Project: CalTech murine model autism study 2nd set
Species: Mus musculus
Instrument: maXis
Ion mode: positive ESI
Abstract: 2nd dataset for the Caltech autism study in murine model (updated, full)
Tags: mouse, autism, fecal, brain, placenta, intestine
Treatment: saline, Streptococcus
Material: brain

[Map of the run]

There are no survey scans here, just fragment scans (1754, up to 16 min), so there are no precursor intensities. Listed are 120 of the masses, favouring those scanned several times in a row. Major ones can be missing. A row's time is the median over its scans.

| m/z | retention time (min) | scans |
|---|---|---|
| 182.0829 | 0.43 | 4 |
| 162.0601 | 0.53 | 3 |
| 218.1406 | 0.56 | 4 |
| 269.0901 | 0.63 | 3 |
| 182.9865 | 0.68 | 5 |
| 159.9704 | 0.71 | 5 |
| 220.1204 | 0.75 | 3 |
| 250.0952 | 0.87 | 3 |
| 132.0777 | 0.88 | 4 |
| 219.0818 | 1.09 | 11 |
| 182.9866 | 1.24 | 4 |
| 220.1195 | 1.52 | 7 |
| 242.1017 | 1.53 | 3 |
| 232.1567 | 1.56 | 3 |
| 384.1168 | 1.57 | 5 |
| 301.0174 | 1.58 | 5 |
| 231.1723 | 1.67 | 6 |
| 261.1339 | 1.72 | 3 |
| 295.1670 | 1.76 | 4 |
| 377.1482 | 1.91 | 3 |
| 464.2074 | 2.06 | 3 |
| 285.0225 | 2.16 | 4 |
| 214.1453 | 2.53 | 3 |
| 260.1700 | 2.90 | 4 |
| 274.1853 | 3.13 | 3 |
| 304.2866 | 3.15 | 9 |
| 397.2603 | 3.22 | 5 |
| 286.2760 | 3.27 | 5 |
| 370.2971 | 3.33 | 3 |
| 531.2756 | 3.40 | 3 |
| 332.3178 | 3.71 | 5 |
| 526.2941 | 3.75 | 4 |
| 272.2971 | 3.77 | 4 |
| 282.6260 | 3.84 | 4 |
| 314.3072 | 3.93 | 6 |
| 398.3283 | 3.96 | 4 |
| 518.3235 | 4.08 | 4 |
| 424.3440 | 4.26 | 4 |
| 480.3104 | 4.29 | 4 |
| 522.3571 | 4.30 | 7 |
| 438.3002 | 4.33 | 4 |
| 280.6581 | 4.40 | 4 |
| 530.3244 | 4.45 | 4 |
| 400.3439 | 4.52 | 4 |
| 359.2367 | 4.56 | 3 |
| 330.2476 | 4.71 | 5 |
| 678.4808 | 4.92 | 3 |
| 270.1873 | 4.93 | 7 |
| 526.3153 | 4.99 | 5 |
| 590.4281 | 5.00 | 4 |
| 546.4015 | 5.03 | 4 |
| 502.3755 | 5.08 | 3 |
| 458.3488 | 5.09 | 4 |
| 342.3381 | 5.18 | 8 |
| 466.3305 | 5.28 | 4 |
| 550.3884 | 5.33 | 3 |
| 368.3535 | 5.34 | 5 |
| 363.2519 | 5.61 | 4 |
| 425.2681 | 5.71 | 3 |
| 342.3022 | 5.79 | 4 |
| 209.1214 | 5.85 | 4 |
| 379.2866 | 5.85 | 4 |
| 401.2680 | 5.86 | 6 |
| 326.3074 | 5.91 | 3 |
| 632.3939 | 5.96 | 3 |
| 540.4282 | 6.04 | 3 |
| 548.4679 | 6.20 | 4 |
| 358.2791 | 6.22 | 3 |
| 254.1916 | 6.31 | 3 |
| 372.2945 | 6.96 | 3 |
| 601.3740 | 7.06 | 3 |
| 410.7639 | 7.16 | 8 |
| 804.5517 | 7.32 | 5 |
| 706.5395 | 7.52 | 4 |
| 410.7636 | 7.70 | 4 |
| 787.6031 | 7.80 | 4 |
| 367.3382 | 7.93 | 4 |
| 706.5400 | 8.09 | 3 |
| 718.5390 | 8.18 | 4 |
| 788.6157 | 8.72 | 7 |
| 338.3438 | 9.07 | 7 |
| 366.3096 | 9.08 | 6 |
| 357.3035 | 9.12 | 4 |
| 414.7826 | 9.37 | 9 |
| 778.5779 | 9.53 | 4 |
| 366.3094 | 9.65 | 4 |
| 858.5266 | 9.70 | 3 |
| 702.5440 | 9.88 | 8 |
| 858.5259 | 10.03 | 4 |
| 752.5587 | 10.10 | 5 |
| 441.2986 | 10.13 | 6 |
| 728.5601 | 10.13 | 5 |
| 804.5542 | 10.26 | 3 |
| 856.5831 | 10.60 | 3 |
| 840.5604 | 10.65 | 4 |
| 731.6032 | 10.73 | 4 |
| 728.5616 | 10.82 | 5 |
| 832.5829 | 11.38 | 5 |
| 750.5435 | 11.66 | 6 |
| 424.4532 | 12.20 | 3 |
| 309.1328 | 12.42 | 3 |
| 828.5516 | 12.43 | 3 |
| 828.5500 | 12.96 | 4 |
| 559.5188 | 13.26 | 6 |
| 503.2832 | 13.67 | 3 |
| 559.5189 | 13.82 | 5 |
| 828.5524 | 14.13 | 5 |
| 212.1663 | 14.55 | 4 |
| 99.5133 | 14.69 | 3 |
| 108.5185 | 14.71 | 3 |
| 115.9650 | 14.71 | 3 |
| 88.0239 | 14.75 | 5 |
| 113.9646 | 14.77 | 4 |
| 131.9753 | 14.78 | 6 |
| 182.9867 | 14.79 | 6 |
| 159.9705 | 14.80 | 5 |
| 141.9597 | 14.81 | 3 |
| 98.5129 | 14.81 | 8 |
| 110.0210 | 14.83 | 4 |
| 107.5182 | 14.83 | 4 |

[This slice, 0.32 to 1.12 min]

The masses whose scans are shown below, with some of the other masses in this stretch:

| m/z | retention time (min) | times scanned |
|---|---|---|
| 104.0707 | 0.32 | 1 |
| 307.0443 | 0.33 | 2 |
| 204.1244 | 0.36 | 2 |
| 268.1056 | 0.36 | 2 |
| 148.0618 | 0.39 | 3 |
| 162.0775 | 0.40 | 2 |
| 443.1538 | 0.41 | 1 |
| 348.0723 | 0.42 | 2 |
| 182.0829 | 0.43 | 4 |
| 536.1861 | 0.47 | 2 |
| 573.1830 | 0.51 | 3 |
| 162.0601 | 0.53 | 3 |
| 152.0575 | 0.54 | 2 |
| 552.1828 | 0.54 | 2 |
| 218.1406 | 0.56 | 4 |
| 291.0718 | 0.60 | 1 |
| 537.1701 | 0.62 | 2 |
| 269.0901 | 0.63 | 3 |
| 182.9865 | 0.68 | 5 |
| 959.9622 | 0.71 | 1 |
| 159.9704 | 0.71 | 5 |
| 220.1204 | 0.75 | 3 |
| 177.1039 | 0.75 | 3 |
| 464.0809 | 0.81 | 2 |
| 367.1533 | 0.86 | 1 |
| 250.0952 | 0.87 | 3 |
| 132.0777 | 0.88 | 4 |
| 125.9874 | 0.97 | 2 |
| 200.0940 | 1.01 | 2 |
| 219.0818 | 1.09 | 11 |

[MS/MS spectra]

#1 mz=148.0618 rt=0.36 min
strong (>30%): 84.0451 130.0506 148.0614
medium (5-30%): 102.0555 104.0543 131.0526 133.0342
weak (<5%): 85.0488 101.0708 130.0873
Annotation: Best structure, with high confidence: glutamic acid, NC(CCC(=O)O)C(=O)O (C5H9NO4, [M+H]+). Estimated probability 0.91. Class: Carboxylic acids and derivatives.
Chance of each structure for C5H9NO4 [M+H]+:
glutamic acid, NC(CCC(=O)O)C(=O)O 0.91
something else 0.09
Fragment ions:
148.0614: C5H10NO4+ (precursor)
130.0506: C5H8NO3+ (H2O lost)
102.0555: C4H8NO2+ (CH2O2 lost)
84.0451: C4H6NO+ (CH2O2 + H2O lost)

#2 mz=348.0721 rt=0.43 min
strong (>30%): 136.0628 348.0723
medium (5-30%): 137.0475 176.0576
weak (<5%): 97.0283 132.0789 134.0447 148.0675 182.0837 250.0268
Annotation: adenosine 5'-monophosphate, Nc1ncnc2c1ncn2C1OC(COP(=O)(O)O)C(O)C1O or a close isomer (C10H14N5O7P, [M+H]+). Estimated probability 0.93.
Chance of each structure for C10H14N5O7P [M+H]+:
adenosine 5'-monophosphate, Nc1ncnc2c1ncn2C1OC(COP(=O)(O)O)C(O)C1O 0.48
2'-Adenylic acid, Nc1ncnc2c1ncn2C1OC(CO)C(O)C1OP(=O)(O)O 0.13
3'-AMP, Nc1ncnc2c1ncn2C1OC(CO)C(OP(=O)(O)O)C1O 0.13
7-(5-O-phosphono-ribofuranosyl)-7H-purin-2-amine, N=c1nc2ncn(C3OC(COP(=O)(O)O)C(O)C3O)c2c[nH]1 0.06
Nc1ncnc2c1ncn2C1(O)OCC(OCP(=O)(O)O)C1O 0.05
something else 0.15
Fragment ions:
348.0723: C10H15N5O7P+ (precursor)
97.0283: C5H5O2+

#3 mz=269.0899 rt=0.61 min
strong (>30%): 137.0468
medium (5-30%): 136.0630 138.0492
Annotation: Best structure, with high confidence: Inosine, O=c1nc[nH]c2c1ncn2C1OC(CO)C(O)C1O (C10H12N4O5, [M+H]+). Estimated probability 0.91. Class: Purine nucleosides.
Chance of each structure for C10H12N4O5 [M+H]+:
Inosine, O=c1nc[nH]c2c1ncn2C1OC(CO)C(O)C1O 0.91
something else 0.09
Fragment ions:
137.0468: C5H5N4O+
136.0630: C4H10NO4+

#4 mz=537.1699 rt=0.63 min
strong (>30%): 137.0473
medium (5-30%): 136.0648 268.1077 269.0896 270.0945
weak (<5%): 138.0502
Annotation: Appears at about the same time as scan 3, and together they fit one molecule, C10H12N4O5, as [M+H]+ there and [2M+H]+ here. That would make the ion C20H25N8O10+.

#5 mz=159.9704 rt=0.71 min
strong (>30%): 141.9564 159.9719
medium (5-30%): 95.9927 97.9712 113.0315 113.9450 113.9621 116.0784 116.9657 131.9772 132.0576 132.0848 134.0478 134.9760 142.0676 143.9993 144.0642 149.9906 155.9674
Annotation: Ion formula probably C4H2NO4S+. This scan alone may not settle the call.

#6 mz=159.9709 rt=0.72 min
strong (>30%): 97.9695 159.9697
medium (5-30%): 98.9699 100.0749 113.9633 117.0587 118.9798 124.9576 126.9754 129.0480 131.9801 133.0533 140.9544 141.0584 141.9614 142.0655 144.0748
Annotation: Ion formula probably C4H2NO4S+. This scan alone may not settle the call.

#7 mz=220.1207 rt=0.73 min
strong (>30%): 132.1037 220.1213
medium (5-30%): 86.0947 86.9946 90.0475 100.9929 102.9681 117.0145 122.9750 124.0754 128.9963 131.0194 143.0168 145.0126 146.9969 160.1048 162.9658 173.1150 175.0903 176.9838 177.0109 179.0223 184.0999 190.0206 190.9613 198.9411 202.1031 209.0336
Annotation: Ion formula probably C9H18NO5+. This scan alone may not settle the call.

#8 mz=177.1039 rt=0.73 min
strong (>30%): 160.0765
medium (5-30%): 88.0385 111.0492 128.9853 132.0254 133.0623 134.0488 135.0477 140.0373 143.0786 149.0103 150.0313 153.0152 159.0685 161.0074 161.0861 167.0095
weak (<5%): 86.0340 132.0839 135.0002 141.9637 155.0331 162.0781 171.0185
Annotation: C10H13N2O+; most likely C10H12N2O as [M+H]+. No structure assigned. Estimated probability 0.70.
Fragment ions:
160.0765: C10H10NO+ (NH3 lost)

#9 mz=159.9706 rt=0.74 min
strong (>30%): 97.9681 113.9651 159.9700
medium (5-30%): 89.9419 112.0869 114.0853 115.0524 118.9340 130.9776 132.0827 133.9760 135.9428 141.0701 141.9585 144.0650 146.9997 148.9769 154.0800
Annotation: Ion formula probably C4H2NO4S+. This scan alone may not settle the call.

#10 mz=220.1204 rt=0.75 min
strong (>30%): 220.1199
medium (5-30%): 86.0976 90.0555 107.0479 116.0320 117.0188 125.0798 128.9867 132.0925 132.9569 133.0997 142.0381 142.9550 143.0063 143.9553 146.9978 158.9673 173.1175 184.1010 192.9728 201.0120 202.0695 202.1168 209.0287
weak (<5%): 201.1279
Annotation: Ion formula probably C9H18NO5+. This scan alone may not settle the call.

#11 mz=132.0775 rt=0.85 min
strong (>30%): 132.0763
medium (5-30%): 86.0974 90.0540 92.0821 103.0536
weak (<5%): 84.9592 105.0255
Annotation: [M+H]+ of C4H9N3O2, probably Creatine, CN(CC(=O)O)C(=N)N.

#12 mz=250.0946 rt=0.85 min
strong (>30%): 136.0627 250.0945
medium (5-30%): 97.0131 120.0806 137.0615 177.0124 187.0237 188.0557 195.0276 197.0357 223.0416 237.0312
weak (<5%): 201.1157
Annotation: Ion formula probably C10H12N5O3+. This scan alone may not settle the call.

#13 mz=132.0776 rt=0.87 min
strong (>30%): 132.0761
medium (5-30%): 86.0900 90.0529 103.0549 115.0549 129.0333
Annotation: Ion formula probably C4H10N3O2+.

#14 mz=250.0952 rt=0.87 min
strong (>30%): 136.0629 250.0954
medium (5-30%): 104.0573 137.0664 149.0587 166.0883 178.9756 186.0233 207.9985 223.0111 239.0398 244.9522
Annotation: Ion formula probably C10H12N5O3+. This scan alone may not settle the call. Estimated probability 0.73.
Fragment ions:
250.0954: C10H12N5O3+ (precursor)
136.0629: C5H6N5+

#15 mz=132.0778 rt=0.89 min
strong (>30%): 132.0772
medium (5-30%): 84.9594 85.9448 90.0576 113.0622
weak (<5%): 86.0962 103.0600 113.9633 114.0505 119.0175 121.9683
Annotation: Ion formula C4H10N3O2+; adduct and structure open. This scan alone may not settle the call.

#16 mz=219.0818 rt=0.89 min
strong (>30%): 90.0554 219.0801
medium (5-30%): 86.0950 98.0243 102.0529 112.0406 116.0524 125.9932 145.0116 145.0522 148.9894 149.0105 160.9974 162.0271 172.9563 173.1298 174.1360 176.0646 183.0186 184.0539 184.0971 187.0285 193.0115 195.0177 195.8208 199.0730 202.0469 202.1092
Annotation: Ion formula probably C8H15N2O3S+. This scan alone may not settle the call.

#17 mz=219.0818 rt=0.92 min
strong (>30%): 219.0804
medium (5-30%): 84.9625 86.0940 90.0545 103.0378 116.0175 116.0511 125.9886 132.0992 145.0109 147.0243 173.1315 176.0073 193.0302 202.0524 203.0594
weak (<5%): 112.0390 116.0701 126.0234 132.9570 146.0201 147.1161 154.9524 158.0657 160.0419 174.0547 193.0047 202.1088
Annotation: Ion formula C8H15N2O3S+; adduct and structure open. This scan alone may not settle the call.

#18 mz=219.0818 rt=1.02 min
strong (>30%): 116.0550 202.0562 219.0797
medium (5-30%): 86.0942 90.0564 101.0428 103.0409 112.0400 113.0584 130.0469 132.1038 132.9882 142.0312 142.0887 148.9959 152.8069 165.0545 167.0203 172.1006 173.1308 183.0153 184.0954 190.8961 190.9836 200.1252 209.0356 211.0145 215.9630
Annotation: Ion formula probably C8H15N2O3S+. This scan alone may not settle the call.

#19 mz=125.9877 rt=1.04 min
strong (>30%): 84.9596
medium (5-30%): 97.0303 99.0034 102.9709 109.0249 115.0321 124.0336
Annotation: Probably not a sample metabolite as such: iron adduct ion, FeC3H6N2+. This scan alone may not settle the call. Estimated probability 0.91.

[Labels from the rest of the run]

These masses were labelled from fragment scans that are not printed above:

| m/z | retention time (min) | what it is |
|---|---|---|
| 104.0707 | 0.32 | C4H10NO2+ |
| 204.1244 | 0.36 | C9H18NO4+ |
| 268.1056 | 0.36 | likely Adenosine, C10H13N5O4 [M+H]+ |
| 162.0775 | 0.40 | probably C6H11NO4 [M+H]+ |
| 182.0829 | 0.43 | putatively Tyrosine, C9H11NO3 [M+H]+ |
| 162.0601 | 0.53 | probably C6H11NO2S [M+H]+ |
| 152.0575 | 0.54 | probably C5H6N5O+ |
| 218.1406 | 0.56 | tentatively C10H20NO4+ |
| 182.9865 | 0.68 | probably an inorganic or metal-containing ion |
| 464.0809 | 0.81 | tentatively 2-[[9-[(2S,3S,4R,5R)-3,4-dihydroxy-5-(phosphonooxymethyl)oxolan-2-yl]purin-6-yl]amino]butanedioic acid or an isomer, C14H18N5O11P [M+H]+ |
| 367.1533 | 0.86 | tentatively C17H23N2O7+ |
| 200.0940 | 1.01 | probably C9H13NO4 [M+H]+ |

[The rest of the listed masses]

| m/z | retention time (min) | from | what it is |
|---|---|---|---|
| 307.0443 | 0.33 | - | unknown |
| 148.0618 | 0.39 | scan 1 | glutamic acid, C5H9NO4 [M+H]+ |
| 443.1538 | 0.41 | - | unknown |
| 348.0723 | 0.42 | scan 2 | adenosine 5'-monophosphate or an isomer, C10H14N5O7P [M+H]+ |
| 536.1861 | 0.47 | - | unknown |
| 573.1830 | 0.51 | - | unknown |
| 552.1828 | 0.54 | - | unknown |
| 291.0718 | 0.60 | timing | probably [M+Na]+ of the molecule that gives 269.0901 (Inosine) |
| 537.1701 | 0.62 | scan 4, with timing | probably [2M+H]+ of the molecule that gives 269.0901 (Inosine) |
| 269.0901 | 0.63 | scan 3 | Inosine, C10H12N4O5 [M+H]+ |
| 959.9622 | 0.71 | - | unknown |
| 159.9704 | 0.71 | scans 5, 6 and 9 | tentatively C4H2NO4S+ |
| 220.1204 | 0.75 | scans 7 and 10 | tentatively C9H18NO5+ |
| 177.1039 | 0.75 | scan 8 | probably C10H12N2O [M+H]+ |
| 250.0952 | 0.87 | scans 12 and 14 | tentatively C10H12N5O3+ |
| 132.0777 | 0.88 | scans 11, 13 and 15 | likely Creatine, C4H9N3O2 [M+H]+ |
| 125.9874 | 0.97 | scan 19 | probably an iron adduct ion |
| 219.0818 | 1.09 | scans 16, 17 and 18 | tentatively C8H15N2O3S+ |

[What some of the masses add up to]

- At 0.63 min, 3 masses probably come from one molecule, Inosine (C10H12N4O5): 269.0901 [M+H]+, 291.0718 [M+Na]+ and 537.1701 [2M+H]+.